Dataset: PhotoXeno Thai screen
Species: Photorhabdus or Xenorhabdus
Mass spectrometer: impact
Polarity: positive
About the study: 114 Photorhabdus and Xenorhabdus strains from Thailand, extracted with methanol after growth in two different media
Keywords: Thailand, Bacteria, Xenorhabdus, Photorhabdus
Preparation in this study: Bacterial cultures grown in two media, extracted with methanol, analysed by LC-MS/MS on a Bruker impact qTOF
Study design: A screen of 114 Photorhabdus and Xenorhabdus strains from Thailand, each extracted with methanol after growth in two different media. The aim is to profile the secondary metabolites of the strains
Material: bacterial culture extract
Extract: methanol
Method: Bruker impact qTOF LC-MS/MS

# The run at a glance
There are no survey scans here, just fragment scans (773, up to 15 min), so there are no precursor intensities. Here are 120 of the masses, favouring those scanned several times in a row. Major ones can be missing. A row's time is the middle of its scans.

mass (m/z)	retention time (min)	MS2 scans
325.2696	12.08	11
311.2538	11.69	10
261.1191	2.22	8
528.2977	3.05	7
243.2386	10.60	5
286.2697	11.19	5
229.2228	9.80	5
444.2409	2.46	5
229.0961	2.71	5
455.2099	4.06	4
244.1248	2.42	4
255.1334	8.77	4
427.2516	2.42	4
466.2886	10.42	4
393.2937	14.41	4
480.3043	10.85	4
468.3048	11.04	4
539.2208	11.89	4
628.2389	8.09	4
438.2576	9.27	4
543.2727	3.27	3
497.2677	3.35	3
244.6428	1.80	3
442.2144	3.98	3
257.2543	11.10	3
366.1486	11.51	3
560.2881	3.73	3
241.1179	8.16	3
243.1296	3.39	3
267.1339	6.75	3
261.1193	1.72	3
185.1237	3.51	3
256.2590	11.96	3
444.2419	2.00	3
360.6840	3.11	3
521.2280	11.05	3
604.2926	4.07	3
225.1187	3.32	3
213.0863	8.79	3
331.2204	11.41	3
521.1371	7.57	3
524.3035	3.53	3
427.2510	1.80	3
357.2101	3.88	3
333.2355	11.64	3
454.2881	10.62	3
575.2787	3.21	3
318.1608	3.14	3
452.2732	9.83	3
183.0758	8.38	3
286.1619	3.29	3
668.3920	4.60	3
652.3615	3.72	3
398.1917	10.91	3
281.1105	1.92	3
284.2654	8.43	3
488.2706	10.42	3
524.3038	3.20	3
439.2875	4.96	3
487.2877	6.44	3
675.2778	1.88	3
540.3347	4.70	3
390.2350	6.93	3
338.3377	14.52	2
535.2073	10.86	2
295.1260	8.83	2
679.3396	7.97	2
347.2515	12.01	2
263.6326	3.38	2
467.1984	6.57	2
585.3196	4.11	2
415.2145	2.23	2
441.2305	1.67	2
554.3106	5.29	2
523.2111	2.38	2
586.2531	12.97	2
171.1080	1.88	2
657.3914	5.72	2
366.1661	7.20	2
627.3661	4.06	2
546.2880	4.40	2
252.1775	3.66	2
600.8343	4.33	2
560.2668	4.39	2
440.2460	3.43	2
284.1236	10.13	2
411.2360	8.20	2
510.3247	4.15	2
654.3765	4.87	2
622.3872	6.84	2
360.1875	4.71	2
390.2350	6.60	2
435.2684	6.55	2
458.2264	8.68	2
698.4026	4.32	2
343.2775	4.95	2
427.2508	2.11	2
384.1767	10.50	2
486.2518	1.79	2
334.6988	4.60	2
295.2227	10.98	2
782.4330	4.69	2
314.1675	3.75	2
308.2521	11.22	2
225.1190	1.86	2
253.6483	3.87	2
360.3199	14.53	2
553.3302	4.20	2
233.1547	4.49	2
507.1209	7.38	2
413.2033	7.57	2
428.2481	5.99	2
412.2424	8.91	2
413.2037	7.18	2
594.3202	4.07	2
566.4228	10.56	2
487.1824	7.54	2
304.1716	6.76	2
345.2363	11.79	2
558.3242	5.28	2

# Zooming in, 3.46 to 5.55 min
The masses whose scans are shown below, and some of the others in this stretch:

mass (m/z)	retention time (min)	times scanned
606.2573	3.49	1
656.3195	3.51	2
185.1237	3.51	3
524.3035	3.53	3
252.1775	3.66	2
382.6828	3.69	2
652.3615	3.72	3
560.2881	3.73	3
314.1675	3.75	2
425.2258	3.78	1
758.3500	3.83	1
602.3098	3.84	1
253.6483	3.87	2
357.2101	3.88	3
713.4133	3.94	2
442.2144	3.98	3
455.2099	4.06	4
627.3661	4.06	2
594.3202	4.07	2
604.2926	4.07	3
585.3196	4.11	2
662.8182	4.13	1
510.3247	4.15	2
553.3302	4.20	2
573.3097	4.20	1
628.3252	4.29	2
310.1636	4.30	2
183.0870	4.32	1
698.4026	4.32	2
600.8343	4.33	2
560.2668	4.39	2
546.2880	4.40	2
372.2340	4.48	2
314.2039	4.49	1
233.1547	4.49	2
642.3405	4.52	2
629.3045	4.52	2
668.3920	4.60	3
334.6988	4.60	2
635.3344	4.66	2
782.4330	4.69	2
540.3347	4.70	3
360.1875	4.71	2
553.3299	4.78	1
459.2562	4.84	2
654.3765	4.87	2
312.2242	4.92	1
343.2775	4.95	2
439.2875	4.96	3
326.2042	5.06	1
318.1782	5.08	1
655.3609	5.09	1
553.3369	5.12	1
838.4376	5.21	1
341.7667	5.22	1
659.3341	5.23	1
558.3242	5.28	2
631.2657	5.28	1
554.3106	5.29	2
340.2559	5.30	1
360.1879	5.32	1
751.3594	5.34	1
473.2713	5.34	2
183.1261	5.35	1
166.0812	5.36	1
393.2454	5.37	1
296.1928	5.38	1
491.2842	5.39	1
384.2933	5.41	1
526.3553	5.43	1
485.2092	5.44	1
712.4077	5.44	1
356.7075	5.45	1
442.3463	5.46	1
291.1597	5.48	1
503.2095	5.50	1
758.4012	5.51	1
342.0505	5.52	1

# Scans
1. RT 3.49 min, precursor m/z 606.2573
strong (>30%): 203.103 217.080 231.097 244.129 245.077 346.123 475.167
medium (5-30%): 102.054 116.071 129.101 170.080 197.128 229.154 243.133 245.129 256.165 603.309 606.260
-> Likely formula C24H39N5O13 ([M+H]+, ion C24H40N5O13+). Confidence 0.78.
Peaks:
  m/z 102.054 C4H8NO2+
  m/z 116.071 C5H10NO2+
  m/z 129.101 C6H13N2O+
  m/z 170.080 C8H12NO3+
  m/z 197.128 C10H17N2O2+
  m/z 217.080 C8H13N2O5+
  m/z 229.154 C11H21N2O3+
  m/z 231.097 C9H15N2O5+
  m/z 243.133 C11H19N2O4+
  m/z 244.129 C10H18N3O4+
  m/z 346.123 C13H20N3O8+
  m/z 606.260 precursor

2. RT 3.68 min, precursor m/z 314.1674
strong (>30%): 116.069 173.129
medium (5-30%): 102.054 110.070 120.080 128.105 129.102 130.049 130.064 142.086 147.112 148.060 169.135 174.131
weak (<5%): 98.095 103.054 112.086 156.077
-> Low-mass fragments fit 169.135 C9H17N2O+, 116.069 C5H10NO2+, 102.054 C4H8NO2+. Formula candidates: C14H24N3O5+, score 0.10. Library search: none.

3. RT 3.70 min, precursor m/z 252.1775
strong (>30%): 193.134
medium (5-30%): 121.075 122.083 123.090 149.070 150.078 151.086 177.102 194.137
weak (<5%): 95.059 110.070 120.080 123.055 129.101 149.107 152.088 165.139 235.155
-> Ion formula probably C12H22N5O+. A better scan would help confirm this. Confidence 0.71.
Candidates for C12H21N5O [M+H]+, with the chance of each:
  CC(C)C1C(=O)C(CCCNC(=N)N)=NC=C1N: 13%
  CCC(C)c1ncc(CCCNC(=N)N)[nH]c1=O (in silico): 5%
  Arglecin, CC(C)Cc1ncc(CCCNC(=N)N)[nH]c1=O: 4%
  other: 78%
Peaks:
  m/z 121.075 C7H9N2+
  m/z 123.055 C6H7N2O+
  m/z 123.090 C7H11N2+
  m/z 149.070 C8H9N2O+
  m/z 151.086 C8H11N2O+
  m/z 177.102 C10H13N2O+ loss of C2H9N3
  m/z 193.134 C11H17N2O+ loss of CH5N3

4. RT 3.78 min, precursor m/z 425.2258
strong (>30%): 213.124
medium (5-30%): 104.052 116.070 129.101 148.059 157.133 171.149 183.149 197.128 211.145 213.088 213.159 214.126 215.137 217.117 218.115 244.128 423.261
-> Low-mass fragments fit 116.070 C5H10NO2+. Formula candidates: C21H33N2O7+, score 0.23. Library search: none.

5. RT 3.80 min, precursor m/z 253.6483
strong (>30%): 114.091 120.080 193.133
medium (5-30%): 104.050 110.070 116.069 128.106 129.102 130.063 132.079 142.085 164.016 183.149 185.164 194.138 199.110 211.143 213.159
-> Formula: undetermined. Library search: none.

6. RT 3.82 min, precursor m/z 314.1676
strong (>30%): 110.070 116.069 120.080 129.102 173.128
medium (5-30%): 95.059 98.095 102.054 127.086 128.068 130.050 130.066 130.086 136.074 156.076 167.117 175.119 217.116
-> Low-mass fragments fit 116.069 C5H10NO2+, 102.054 C4H8NO2+, 98.095 C6H12N+. Formula candidates: C14H24N3O5+, score 0.12. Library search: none.

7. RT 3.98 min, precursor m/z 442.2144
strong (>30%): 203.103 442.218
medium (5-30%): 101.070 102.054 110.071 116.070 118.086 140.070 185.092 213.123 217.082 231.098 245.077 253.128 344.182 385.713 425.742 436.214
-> Low-mass fragments fit 118.086 C5H12NO2+, 116.070 C5H10NO2+, 102.054 C4H8NO2+, 101.070 C4H9N2O+. Formula: undetermined. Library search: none.

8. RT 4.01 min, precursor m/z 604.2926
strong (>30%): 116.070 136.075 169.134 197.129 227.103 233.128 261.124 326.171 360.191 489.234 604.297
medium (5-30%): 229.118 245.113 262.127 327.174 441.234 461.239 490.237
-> [M+H]+ of C29H41N5O9; probably beta-casochemotide-1, CC(C)C(NC(=O)C1CCCN1C(=O)C(N)Cc1ccc(O)cc1)C(=O)NC(CCC(=O)O)C(=O)N1CCCC1C(=O)O or a near isomer. Confidence 0.74. Class: Polypeptides.
Peaks:
  m/z 116.070 C5H10NO2+
  m/z 136.075 C8H10NO+
  m/z 169.134 C9H17N2O+
  m/z 197.129 C10H17N2O2+
  m/z 229.118 C10H17N2O4+
  m/z 233.128 C13H17N2O2+
  m/z 245.113 C10H17N2O5+
  m/z 489.234 C24H33N4O7+
  m/z 604.297 precursor

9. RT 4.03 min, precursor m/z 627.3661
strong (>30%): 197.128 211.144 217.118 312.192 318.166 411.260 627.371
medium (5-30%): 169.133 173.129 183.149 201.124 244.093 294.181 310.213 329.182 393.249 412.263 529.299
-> [M+H]+ of C29H50N6O9; a weak lead is CCC(C)C(NC(=O)C1CCCN1C(=O)C(N)C(C)C)C(=O)NC(C(=O)N1CCCC1C(=O)NC(C(=O)O)C(C)O)C(C)O or something close to it. Confidence 0.52. Class: Polypeptides.
Candidates for C29H50N6O9 [M+H]+, with the chance of each:
  CCC(C)C(NC(=O)C1CCCN1C(=O)C(N)C(C)C)C(=O)NC(C(=O)N1CCCC1C(=O)NC(C(=O)O)C(C)O)C(C)O: 26%
  CC(C)CC(NC(=O)C1CCCN1C(=O)C(N)C(C)C)C(=O)NC(C(=O)N1CCCC1C(=O)NC(C(=O)O)C(C)O)C(C)O (in silico): 6%
  other: 68%
Peaks:
  m/z 169.133 C9H17N2O+
  m/z 173.129 C8H17N2O2+
  m/z 183.149 C10H19N2O+
  m/z 197.128 C10H17N2O2+
  m/z 201.124 C9H17N2O3+
  m/z 211.144 C11H19N2O2+
  m/z 627.371 precursor

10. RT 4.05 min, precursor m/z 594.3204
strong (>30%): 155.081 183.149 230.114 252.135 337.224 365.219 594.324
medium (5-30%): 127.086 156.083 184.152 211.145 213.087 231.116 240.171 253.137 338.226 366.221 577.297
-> [M+H]+ of C27H43N7O8; a weak lead is CCC(C)C(NC(=O)C1CCCN1C(=O)CNC(=O)C1CCCN1)C(=O)N1CCCC1C(=O)NC(CC(N)=O)C(=O)O or something close to it. Confidence 0.68.
Peaks:
  m/z 127.086 C6H11N2O+
  m/z 155.081 C7H11N2O2+
  m/z 183.149 C10H19N2O+
  m/z 577.297 C27H41N6O8+ loss of NH3
  m/z 594.324 precursor

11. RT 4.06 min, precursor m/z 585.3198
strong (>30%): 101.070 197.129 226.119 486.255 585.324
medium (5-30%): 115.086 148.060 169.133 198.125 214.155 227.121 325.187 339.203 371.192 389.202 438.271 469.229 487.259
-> [M+H]+ of C26H44N6O9; a weak lead is CC(C)CC(NC(=O)C(CCC(N)=O)NC(=O)C1CCCN1C(=O)C(N)C(C)C)C(=O)NC(CCC(=O)O)C(=O)O or something close to it. Confidence 0.52.
Candidates for C26H44N6O9 [M+H]+, with the chance of each:
  CC(C)CC(NC(=O)C(CCC(N)=O)NC(=O)C1CCCN1C(=O)C(N)C(C)C)C(=O)NC(CCC(=O)O)C(=O)O: 22%
  CCC(C)C(NC(=O)C(CCC(N)=O)NC(=O)C1CCCN1C(=O)C(N)C(C)C)C(=O)NC(CCC(=O)O)C(=O)O (in silico): 4%
  other: 74%
Peaks:
  m/z 101.070 C4H9N2O+
  m/z 115.086 C5H11N2O+
  m/z 169.133 C9H17N2O+
  m/z 197.129 C10H17N2O2+
  m/z 214.155 C10H20N3O2+
  m/z 371.192 C16H27N4O6+
  m/z 469.229 C21H33N4O8+
  m/z 486.255 C21H36N5O8+ loss of C5H9NO
  m/z 585.324 precursor

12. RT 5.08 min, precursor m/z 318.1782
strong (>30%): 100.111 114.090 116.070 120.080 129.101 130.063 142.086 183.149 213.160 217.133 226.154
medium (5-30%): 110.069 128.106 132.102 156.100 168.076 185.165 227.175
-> Low-mass fragments fit 116.070 C5H10NO2+, 100.111 C6H14N+. Formula candidates: C17H24N3O3+, score 0.48. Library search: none.

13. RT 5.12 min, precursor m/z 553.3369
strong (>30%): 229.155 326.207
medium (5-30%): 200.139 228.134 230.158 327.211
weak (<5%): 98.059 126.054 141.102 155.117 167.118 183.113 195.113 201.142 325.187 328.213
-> [M+H]+ of C26H44N6O7; a weak lead is CCC(C)C(NC(=O)C(N)CC(N)=O)C(=O)N1CCCC1C(=O)N1CCCC1C(=O)NC(CC(C)C)C(=O)O or something close to it. Confidence 0.51. Class: Polypeptides. A better scan would help confirm this.
Candidates for C26H44N6O7 [M+H]+, with the chance of each:
  CCC(C)C(NC(=O)C(N)CC(N)=O)C(=O)N1CCCC1C(=O)N1CCCC1C(=O)NC(CC(C)C)C(=O)O: 28%
  CCC(C)C(NC(=O)C1CCCN1C(=O)C1CCCN1C(=O)C(NC(=O)C(N)CC(N)=O)C(C)CC)C(=O)O (in silico): 8%
  other: 64%
Peaks:
  m/z 200.139 C9H18N3O2+
  m/z 229.155 C11H21N2O3+

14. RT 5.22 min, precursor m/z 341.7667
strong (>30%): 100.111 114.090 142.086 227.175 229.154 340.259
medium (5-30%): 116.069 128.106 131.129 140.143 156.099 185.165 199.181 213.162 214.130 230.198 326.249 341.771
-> Low-mass fragments fit 140.143 C9H18N+, 131.129 C5H15N4+, 116.069 C5H10NO2+, 100.111 C6H14N+. Formula: undetermined. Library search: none.

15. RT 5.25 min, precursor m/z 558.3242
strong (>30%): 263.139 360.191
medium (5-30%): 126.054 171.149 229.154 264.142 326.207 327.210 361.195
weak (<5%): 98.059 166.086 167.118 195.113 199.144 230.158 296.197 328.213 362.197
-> [M+H]+ of C29H43N5O6; probably CC(C)C(N)C(=O)NC(C(=O)N1CCCC1C(=O)N1CCCC1C(=O)NC(Cc1ccccc1)C(=O)O)C(C)C or a near isomer. Confidence 0.78. Class: Polypeptides.
Peaks:
  m/z 126.054 C6H8NO2+
  m/z 171.149 C9H19N2O+
  m/z 199.144 C10H19N2O2+
  m/z 229.154 C11H21N2O3+
  m/z 360.191 C19H26N3O4+

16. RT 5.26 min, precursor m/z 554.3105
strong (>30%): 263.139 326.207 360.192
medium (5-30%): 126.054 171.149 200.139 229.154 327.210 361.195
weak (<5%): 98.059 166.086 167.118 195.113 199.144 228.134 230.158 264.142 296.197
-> Likely formula C26H43N5O8 ([M+H]+, ion C26H44N5O8+). A better scan would help confirm this. Confidence 0.78.
Peaks:
  m/z 126.054 C6H8NO2+
  m/z 171.149 C9H19N2O+
  m/z 195.113 C10H15N2O2+
  m/z 199.144 C10H19N2O2+
  m/z 200.139 C9H18N3O2+
  m/z 229.154 C11H21N2O3+

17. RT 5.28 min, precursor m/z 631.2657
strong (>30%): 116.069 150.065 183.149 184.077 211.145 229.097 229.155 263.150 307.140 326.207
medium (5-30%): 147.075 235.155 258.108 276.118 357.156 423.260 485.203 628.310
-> Low-mass fragments fit 116.069 C5H10NO2+. Formula: undetermined. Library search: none.

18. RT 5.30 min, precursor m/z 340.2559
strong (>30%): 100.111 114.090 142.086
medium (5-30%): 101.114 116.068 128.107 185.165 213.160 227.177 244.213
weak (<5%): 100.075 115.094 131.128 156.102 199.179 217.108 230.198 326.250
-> Low-mass fragments fit 116.068 C5H10NO2+, 100.111 C6H14N+. Formula candidates: C18H34N3O3+, score 0.26. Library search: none.

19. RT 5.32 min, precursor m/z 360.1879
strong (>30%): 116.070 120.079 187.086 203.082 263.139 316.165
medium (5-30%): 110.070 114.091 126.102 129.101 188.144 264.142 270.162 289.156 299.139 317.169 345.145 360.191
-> Reads as metal adduct ion. Confidence 0.51.

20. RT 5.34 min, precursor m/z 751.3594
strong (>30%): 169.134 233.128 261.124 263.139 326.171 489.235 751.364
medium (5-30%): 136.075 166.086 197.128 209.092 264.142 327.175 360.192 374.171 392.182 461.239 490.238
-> [M+H]+ of C38H50N6O10; probably CC(C)C(NC(=O)C1CCCN1C(=O)C(N)Cc1ccc(O)cc1)C(=O)NC(CCC(=O)O)C(=O)N1CCCC1C(=O)NC(Cc1ccccc1)C(=O)O or a near isomer. Confidence 0.78. Class: Carboxylic acids and derivatives.
Peaks:
  m/z 136.075 C8H10NO+
  m/z 166.086 C9H12NO2+
  m/z 169.134 C9H17N2O+
  m/z 197.128 C10H17N2O2+
  m/z 209.092 C10H13N2O3+
  m/z 751.364 precursor

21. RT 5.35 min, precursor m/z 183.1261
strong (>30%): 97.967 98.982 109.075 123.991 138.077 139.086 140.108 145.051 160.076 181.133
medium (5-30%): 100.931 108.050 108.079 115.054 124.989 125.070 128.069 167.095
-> Low-mass fragments fit 140.108 C8H14NO+. Formula: undetermined. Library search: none.

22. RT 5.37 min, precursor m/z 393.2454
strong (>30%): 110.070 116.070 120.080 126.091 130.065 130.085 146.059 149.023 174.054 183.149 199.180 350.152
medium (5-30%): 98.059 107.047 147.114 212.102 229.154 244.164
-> Low-mass fragments fit 116.070 C5H10NO2+. Formula: undetermined. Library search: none.

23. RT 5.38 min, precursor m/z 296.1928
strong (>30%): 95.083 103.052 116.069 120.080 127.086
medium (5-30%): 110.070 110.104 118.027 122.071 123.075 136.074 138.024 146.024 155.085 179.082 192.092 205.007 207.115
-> Low-mass fragments fit 116.069 C5H10NO2+. Formula: undetermined. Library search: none.

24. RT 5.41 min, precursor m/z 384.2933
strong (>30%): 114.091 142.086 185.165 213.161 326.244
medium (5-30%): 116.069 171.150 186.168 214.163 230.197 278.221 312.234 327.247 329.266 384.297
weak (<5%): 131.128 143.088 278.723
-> Low-mass fragments fit 116.069 C5H10NO2+. Formula: undetermined. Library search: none.

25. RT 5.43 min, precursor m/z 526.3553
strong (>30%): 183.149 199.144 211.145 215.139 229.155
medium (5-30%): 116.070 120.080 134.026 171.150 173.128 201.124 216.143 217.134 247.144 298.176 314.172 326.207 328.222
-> Likely formula C26H47N5O6 ([M+H]+, ion C26H48N5O6+). Confidence 0.74.
Peaks:
  m/z 116.070 C5H10NO2+
  m/z 171.150 C9H19N2O+
  m/z 173.128 C8H17N2O2+
  m/z 183.149 C10H19N2O+
  m/z 199.144 C10H19N2O2+
  m/z 217.134 C13H17N2O+
  m/z 298.176 C14H24N3O4+
  m/z 314.172 C14H24N3O5+
  m/z 326.207 C16H28N3O4+
  m/z 328.222 C16H30N3O4+

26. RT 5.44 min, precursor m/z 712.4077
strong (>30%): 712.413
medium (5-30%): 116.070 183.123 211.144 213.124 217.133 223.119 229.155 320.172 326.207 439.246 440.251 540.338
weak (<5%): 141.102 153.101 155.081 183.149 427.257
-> Low-mass fragments fit 116.070 C5H10NO2+. Formula: undetermined. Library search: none.

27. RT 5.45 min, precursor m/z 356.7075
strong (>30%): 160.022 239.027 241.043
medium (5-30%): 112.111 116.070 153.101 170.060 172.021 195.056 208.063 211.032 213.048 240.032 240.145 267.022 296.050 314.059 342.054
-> Low-mass fragments fit 116.070 C5H10NO2+, 112.111 C7H14N+. Formula: undetermined. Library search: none.

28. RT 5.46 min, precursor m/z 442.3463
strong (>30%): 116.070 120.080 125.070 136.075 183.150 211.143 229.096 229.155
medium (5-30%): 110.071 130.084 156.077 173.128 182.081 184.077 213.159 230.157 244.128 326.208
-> Low-mass fragments fit 116.070 C5H10NO2+. Formula: undetermined. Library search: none.

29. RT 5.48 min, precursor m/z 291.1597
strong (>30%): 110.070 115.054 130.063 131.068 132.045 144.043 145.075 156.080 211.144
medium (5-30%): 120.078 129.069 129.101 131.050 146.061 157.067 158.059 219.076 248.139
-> Formula: undetermined. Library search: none.

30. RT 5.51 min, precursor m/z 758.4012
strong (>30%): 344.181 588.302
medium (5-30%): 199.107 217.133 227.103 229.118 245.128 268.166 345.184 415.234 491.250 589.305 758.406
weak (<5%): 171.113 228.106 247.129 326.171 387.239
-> Likely formula C37H55N7O10 ([M+H]+, ion C37H56N7O10+). Confidence 0.88. Class: Carboxylic acids and derivatives.
Candidates for C37H55N7O10 [M+H]+, with the chance of each:
  CC(NC(=O)C(N)C(C)C)C(=O)N1CCCC1C(=O)NC(Cc1ccccc1)C(=O)N1CCCC1C(=O)NC(CCC(=O)O)C(=O)NC(C(=O)O)C(C)C (in silico): 22%
  other: 78%
Peaks:
  m/z 199.107 C9H15N2O3+
  m/z 217.133 C13H17N2O+
  m/z 758.406 precursor

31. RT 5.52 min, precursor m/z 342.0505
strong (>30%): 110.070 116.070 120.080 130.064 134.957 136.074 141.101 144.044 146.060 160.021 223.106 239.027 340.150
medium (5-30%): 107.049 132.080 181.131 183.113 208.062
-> Ion formula probably C16H12N3O4S+. A better scan would help confirm this.

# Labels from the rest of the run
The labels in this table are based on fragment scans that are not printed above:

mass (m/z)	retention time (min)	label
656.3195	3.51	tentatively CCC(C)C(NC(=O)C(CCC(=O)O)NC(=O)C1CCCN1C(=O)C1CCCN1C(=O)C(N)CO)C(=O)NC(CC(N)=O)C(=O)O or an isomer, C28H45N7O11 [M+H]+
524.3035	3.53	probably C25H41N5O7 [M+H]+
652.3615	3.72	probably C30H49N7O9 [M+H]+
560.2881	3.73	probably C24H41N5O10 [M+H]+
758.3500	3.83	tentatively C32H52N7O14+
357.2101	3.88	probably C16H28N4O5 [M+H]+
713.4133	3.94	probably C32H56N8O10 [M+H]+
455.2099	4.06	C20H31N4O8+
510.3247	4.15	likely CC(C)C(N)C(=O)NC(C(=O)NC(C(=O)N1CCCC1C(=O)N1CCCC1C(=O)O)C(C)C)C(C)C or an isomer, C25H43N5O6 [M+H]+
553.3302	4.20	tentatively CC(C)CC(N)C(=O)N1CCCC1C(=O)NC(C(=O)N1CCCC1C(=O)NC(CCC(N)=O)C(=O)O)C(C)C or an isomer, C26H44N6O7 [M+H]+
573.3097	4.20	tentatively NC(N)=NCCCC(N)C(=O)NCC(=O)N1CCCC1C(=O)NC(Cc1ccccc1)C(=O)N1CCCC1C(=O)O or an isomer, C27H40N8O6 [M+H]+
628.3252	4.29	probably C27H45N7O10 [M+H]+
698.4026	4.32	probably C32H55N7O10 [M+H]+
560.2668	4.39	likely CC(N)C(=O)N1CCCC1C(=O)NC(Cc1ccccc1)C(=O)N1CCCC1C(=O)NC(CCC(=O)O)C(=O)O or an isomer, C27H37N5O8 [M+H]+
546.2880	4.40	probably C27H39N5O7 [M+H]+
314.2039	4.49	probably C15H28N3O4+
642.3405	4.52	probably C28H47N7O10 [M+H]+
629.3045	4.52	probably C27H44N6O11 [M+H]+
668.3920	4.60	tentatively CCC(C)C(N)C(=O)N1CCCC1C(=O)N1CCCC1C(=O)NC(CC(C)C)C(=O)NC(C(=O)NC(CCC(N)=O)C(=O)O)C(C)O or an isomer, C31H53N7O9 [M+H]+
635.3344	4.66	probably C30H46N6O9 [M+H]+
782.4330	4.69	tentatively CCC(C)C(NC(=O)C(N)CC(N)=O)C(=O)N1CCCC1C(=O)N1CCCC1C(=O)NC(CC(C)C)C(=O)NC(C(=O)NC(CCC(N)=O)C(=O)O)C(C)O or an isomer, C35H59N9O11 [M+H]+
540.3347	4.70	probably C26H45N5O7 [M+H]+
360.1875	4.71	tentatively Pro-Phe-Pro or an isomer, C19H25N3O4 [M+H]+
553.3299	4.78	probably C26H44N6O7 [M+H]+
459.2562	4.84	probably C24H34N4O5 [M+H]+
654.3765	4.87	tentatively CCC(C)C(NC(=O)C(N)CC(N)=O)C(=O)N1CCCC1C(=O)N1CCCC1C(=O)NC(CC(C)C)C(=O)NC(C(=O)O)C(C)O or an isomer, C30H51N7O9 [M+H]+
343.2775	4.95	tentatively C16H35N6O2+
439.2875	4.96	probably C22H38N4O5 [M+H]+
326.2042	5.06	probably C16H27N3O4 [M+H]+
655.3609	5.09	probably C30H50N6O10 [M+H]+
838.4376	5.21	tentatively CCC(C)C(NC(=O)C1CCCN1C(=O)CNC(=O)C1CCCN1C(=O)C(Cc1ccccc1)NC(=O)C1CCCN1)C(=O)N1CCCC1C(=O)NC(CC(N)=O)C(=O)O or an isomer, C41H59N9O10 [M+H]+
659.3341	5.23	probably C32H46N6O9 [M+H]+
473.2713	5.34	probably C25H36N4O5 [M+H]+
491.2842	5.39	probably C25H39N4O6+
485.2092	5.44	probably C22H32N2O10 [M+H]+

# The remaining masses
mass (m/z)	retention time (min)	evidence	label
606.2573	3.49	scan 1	probably C24H39N5O13 [M+H]+
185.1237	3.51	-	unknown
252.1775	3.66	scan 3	tentatively C12H22N5O+
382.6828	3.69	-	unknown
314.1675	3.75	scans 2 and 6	unknown
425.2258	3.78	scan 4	unknown
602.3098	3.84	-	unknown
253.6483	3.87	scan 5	unknown
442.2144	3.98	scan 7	unknown
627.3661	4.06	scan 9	tentatively CCC(C)C(NC(=O)C1CCCN1C(=O)C(N)C(C)C)C(=O)NC(C(=O)N1CCCC1C(=O)NC(C(=O)O)C(C)O)C(C)O or an isomer, C29H50N6O9 [M+H]+
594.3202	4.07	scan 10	tentatively CCC(C)C(NC(=O)C1CCCN1C(=O)CNC(=O)C1CCCN1)C(=O)N1CCCC1C(=O)NC(CC(N)=O)C(=O)O or an isomer, C27H43N7O8 [M+H]+
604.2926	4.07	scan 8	likely beta-casochemotide-1 or an isomer, C29H41N5O9 [M+H]+
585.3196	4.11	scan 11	tentatively CC(C)CC(NC(=O)C(CCC(N)=O)NC(=O)C1CCCN1C(=O)C(N)C(C)C)C(=O)NC(CCC(=O)O)C(=O)O or an isomer, C26H44N6O9 [M+H]+
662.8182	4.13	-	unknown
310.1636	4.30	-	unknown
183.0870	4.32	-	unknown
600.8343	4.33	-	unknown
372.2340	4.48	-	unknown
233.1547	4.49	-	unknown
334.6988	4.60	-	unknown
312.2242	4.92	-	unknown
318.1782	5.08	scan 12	unknown
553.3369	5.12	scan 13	tentatively CCC(C)C(NC(=O)C(N)CC(N)=O)C(=O)N1CCCC1C(=O)N1CCCC1C(=O)NC(CC(C)C)C(=O)O or an isomer, C26H44N6O7 [M+H]+
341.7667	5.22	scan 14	unknown
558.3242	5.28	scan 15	likely CC(C)C(N)C(=O)NC(C(=O)N1CCCC1C(=O)N1CCCC1C(=O)NC(Cc1ccccc1)C(=O)O)C(C)C or an isomer, C29H43N5O6 [M+H]+
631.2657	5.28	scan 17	unknown
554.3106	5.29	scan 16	probably C26H43N5O8 [M+H]+
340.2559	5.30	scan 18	unknown
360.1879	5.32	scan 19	probably a metal adduct ion
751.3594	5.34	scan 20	likely CC(C)C(NC(=O)C1CCCN1C(=O)C(N)Cc1ccc(O)cc1)C(=O)NC(CCC(=O)O)C(=O)N1CCCC1C(=O)NC(Cc1ccccc1)C(=O)O or an isomer, C38H50N6O10 [M+H]+
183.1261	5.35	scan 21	unknown
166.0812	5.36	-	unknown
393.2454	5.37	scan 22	unknown
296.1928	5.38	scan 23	unknown
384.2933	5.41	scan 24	unknown
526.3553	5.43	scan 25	probably C26H47N5O6 [M+H]+
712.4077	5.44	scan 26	unknown
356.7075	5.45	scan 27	unknown
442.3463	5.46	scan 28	unknown
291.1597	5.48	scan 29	unknown
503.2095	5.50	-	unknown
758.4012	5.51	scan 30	probably C37H55N7O10 [M+H]+
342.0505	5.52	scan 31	tentatively C16H12N3O4S+